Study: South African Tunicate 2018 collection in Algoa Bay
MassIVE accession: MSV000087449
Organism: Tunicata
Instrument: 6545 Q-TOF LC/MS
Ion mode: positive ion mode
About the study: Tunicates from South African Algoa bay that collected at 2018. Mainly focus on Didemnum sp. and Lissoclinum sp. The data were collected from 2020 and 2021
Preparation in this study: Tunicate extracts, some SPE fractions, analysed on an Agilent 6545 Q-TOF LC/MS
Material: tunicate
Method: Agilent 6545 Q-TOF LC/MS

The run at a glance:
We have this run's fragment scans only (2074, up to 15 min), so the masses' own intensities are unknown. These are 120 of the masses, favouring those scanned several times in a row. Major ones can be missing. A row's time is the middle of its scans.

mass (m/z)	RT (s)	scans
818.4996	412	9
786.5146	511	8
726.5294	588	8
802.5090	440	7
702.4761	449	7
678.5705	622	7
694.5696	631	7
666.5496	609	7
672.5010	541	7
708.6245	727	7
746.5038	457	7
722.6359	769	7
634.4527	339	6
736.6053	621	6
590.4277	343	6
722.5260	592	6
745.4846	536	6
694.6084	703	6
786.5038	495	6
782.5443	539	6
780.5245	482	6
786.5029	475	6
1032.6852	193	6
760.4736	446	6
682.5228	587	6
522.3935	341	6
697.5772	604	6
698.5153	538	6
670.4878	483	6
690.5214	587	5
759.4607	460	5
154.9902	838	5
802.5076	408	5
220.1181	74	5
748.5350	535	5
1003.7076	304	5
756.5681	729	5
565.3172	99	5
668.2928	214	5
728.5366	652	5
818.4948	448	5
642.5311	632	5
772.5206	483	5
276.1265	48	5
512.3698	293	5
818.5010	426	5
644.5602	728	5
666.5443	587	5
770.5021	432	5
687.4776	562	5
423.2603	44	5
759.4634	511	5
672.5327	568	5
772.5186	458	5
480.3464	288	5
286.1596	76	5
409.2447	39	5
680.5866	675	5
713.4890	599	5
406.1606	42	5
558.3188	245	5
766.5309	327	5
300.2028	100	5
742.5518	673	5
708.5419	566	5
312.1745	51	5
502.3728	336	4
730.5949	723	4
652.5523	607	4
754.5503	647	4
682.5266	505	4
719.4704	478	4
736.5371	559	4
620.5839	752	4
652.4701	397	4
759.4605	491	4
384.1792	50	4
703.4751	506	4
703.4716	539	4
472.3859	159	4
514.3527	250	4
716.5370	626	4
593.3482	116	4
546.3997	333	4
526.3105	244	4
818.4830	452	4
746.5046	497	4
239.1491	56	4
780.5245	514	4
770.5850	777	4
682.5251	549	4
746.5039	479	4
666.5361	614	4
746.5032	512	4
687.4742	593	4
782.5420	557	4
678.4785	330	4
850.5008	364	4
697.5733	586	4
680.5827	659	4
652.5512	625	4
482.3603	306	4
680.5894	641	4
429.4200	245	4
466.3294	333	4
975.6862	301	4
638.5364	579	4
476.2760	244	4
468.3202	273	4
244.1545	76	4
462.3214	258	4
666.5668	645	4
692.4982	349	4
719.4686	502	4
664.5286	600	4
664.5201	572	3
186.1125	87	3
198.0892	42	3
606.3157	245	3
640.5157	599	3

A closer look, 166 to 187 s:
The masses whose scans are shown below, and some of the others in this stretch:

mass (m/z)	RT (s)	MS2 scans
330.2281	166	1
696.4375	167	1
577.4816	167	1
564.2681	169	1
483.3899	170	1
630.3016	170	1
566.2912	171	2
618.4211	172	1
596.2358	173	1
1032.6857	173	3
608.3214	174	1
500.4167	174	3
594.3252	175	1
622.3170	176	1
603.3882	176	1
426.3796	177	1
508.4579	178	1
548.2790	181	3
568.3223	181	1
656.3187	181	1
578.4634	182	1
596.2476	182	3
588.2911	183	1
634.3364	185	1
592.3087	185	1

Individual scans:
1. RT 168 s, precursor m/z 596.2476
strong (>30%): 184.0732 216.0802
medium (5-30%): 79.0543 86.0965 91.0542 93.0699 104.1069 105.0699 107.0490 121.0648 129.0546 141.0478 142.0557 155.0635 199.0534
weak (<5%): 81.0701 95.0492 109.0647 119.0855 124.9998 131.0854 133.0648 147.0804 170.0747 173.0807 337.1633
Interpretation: By mass alone: 105.0699 C8H9+, 104.1069 C5H14NO+, 93.0699 C7H9+, 91.0542 C7H7+, 86.0965 C5H12N+, 79.0543 C6H7+.

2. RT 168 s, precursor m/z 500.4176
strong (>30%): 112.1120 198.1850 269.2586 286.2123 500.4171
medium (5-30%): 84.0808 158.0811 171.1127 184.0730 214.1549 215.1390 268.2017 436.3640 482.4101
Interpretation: Ion formula probably C26H54N5O4+. Another ion of the same compound would help confirm this. Confidence 0.78.
Peak assignments: 500.4171: precursor; 436.3640: C24H46N5O2+; 286.2123: C14H28N3O3+; 269.2586: C16H33N2O+; 268.2017: C14H26N3O2+; 215.1390: C10H19N2O3+; 214.1549: C10H20N3O2+; 198.1850: C12H24NO+; 171.1127: C8H15N2O2+; 158.0811: C7H12NO3+; 112.1120: C7H14N+; 84.0808: C5H10N+

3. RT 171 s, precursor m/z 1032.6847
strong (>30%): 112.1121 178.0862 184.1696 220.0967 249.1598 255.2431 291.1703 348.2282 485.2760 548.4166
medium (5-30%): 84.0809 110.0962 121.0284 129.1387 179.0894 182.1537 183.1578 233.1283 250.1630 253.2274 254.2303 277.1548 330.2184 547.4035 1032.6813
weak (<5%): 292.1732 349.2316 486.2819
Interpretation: By mass alone: 129.1387 C7H17N2+, 112.1121 C7H14N+, 110.0962 C7H12N+, 84.0809 C5H10N+. Commonly read as 84.0809 (lysine or pipecolate immonium), though other structures fit.

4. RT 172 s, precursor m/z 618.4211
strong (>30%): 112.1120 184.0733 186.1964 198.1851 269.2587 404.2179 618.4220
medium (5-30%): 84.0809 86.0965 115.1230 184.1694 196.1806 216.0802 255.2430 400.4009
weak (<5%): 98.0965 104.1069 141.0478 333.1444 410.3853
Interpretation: By mass alone: 115.1230 C6H15N2+, 112.1120 C7H14N+, 86.0965 C5H12N+, 84.0809 C5H10N+.

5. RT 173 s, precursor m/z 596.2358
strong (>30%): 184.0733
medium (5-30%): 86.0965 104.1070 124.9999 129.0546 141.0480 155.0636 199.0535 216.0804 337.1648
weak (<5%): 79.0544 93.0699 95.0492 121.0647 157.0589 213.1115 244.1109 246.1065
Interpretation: By mass alone: 104.1070 C5H14NO+, 86.0965 C5H12N+.

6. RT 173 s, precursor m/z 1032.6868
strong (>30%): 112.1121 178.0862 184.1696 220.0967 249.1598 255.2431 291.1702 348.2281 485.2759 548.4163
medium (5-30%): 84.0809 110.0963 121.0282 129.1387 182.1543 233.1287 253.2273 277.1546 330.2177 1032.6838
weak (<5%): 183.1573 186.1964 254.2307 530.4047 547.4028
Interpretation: By mass alone: 129.1387 C7H17N2+, 112.1121 C7H14N+, 110.0963 C7H12N+, 84.0809 C5H10N+. Commonly read as 84.0809 (lysine or pipecolate immonium), though other structures fit.

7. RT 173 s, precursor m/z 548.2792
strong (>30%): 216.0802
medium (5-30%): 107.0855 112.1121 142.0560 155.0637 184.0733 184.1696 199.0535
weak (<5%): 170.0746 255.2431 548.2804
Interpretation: By mass alone: 112.1121 C7H14N+, 107.0855 C8H11+.

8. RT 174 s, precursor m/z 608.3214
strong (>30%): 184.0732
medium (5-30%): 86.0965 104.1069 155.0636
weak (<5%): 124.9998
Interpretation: By mass alone: 104.1069 C5H14NO+, 86.0965 C5H12N+.

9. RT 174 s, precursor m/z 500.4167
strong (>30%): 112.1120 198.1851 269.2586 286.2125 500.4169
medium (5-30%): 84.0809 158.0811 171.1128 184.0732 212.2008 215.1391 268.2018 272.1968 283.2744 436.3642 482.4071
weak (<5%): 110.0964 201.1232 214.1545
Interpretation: Ion formula probably C26H54N5O4+. Another ion of the same compound would help confirm this. Confidence 0.71.
Peak assignments: 500.4169: precursor; 482.4071: C26H52N5O3+ loss of H2O; 436.3642: C24H46N5O2+; 286.2125: C14H28N3O3+; 283.2744: C17H35N2O+; 272.1968: C13H26N3O3+; 269.2586: C16H33N2O+; 268.2018: C14H26N3O2+; 215.1391: C10H19N2O3+; 214.1545: C10H20N3O2+; 212.2008: C13H26NO+; 201.1232: C9H17N2O3+; 198.1851: C12H24NO+; 171.1128: C8H15N2O2+; 158.0811: C7H12NO3+; 112.1120: C7H14N+; 110.0964: C7H12N+; 84.0809: C5H10N+

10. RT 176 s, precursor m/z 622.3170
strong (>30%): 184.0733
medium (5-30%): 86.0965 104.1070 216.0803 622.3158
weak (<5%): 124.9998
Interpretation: By mass alone: 104.1070 C5H14NO+, 86.0965 C5H12N+.

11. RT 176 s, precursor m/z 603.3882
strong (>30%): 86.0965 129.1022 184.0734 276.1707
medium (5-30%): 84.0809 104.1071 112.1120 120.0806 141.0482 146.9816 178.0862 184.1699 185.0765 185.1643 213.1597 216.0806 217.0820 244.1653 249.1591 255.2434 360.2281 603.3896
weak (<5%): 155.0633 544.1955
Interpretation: By mass alone: 120.0806 C8H10N+, 112.1120 C7H14N+, 104.1071 C5H14NO+, 86.0965 C5H12N+, 84.0809 C5H10N+. Commonly read as 120.0806 (phenylalanine immonium), 84.0809 (lysine or pipecolate immonium), though other structures fit.

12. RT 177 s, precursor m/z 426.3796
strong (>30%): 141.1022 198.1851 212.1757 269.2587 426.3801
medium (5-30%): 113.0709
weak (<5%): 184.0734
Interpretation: By mass alone: 113.0709 C5H9N2O+. Tentative formulas, best first: C23H48N5O2+ 0.20.

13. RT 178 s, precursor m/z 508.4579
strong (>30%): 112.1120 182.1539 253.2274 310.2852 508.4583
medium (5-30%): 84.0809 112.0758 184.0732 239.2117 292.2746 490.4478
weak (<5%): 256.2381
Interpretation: Ion formula probably C29H58N5O2+. Confidence 0.51.
Peak assignments: 508.4583: precursor; 490.4478: C29H56N5O+ loss of H2O; 310.2852: C18H36N3O+ loss of C11H22N2O; 292.2746: C18H34N3+; 256.2381: C14H30N3O+; 253.2274: C15H29N2O+; 239.2117: C14H27N2O+; 182.1539: C11H20NO+; 112.1120: C7H14N+; 112.0758: C6H10NO+; 84.0809: C5H10N+
Chance of each structure for C29H57N5O2 [M+H]+: CCC=CCCC(=O)N(CCCCNCCCN(CCCNC)C(=O)CCC=CCC)CCCNC (0.37); other (0.63)

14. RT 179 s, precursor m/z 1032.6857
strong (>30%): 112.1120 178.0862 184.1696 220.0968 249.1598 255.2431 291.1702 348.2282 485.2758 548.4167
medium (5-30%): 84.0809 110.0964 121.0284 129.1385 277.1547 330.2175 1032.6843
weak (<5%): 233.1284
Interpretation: By mass alone: 129.1385 C7H17N2+, 112.1120 C7H14N+, 110.0964 C7H12N+, 84.0809 C5H10N+. Commonly read as 84.0809 (lysine or pipecolate immonium), though other structures fit.

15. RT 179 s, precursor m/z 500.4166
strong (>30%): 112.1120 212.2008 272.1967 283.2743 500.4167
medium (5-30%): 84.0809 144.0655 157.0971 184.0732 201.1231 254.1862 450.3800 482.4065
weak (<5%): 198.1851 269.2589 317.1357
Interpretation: Ion formula probably C26H54N5O4+. Another ion of the same compound would help confirm this. Confidence 0.57.
Peak assignments: 500.4167: precursor; 482.4065: C26H52N5O3+ loss of H2O; 450.3800: C25H48N5O2+; 283.2743: C17H35N2O+; 272.1967: C13H26N3O3+; 269.2589: C16H33N2O+; 254.1862: C13H24N3O2+; 212.2008: C13H26NO+; 201.1231: C9H17N2O3+; 198.1851: C12H24NO+; 157.0971: C7H13N2O2+; 144.0655: C6H10NO3+; 112.1120: C7H14N+; 84.0809: C5H10N+

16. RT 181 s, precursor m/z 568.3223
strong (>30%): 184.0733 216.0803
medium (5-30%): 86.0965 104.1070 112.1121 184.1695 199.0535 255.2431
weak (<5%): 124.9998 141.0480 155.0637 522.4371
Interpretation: Tentatively the lipid PC 18:1;O2 (C26H50NO10P, [M+H]+). Confidence 0.82.
Peak assignments: 216.0803: C16H10N+; 184.1695: C11H22NO+; 124.9998: C2H6O4P+; 112.1121: C7H14N+; 104.1070: C5H14NO+; 86.0965: C5H12N+

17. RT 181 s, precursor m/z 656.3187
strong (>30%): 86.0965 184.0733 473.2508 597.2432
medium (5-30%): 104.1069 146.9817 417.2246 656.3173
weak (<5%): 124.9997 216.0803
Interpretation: Ion formula probably C30H52NNaO11P+. Confidence 0.61.
Peak assignments: 656.3173: precursor; 597.2432: C27H43NaO11P+ loss of C3H9N; 216.0803: C16H10N+; 146.9817: C2H5NaO4P+; 104.1069: C5H14NO+; 86.0965: C5H12N+

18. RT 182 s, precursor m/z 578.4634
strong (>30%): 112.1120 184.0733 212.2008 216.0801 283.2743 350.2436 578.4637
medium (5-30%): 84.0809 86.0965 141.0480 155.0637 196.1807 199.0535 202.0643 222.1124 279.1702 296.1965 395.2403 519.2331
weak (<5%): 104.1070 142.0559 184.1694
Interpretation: By mass alone: 112.1120 C7H14N+, 86.0965 C5H12N+, 84.0809 C5H10N+.

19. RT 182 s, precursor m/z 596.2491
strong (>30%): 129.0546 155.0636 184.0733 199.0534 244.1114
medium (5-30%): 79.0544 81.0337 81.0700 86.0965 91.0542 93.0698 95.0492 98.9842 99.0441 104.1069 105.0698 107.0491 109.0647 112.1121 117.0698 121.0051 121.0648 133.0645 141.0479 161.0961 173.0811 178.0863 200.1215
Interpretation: By mass alone: 117.0698 C9H9+, 112.1121 C7H14N+, 105.0698 C8H9+, 104.1069 C5H14NO+, 93.0698 C7H9+, 91.0542 C7H7+, 86.0965 C5H12N+, 81.0700 C6H9+, 81.0337 C5H5O+, 79.0544 C6H7+. Commonly read as 91.0542 (benzyl or tropylium), though other structures fit.

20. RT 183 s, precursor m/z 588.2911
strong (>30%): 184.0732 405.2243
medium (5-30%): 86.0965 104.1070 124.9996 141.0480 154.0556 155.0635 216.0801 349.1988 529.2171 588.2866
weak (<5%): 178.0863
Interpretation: Ion formula probably C28H47NO10P+. Confidence 0.50.
Peak assignments: 588.2866: precursor; 529.2171: C25H38O10P+ loss of C3H9N; 349.1988: C20H29O5+; 216.0801: C16H10N+; 178.0863: C10H12NO2+; 124.9996: C2H6O4P+; 104.1070: C5H14NO+; 86.0965: C5H12N+

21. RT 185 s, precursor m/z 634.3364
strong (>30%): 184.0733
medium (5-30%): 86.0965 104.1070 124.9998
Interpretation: C30H53NO11P+; most likely C30H52NO11P as [M+H]+. No structure assigned. Confidence 0.71.
Peak assignments: 124.9998: C2H6O4P+; 104.1070: C5H14NO+; 86.0965: C5H12N+

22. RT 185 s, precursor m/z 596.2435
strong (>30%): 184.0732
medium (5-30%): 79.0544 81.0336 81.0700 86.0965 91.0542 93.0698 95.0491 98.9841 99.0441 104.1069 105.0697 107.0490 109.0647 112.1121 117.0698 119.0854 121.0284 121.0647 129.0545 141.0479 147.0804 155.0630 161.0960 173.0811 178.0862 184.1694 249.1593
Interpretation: By mass alone: 119.0854 C9H11+, 117.0698 C9H9+, 112.1121 C7H14N+, 105.0697 C8H9+, 104.1069 C5H14NO+, 93.0698 C7H9+, 91.0542 C7H7+, 86.0965 C5H12N+, 81.0700 C6H9+, 79.0544 C6H7+. Tentative formulas, best first: C39H34NO5+ 0.11.

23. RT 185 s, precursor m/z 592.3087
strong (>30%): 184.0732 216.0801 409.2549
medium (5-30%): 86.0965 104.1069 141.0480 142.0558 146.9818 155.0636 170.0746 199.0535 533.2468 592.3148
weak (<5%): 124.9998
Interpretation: By mass alone: 104.1069 C5H14NO+, 86.0965 C5H12N+.

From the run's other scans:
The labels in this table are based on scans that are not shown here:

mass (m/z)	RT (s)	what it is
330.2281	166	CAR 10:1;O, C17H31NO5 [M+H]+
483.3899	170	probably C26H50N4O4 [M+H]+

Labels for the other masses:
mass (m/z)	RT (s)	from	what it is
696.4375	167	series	likely an ethoxylated polymer, in a series 44.026 Da apart in neutral mass
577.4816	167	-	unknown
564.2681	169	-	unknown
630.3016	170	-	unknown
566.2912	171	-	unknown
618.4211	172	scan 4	unknown
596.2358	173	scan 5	unknown
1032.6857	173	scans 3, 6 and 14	unknown
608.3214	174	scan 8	unknown
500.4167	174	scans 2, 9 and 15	tentatively C26H54N5O4+
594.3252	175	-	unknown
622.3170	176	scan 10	unknown
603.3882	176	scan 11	unknown
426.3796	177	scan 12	unknown
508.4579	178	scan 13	tentatively C29H58N5O2+
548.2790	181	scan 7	unknown
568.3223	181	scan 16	tentatively PC 18:1;O2, C26H50NO10P [M+H]+
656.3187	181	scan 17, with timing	probably [M+Na]+ of the molecule that gives 634.3364 (C30H52NO11P)
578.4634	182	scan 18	unknown
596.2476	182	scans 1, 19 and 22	unknown
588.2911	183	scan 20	tentatively C28H47NO10P+
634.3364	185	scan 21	probably C30H52NO11P [M+H]+
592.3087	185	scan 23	unknown

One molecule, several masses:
- At 185 s, 2 masses probably come from one molecule, C30H52NO11P: 634.3364 [M+H]+ and 656.3187 [M+Na]+.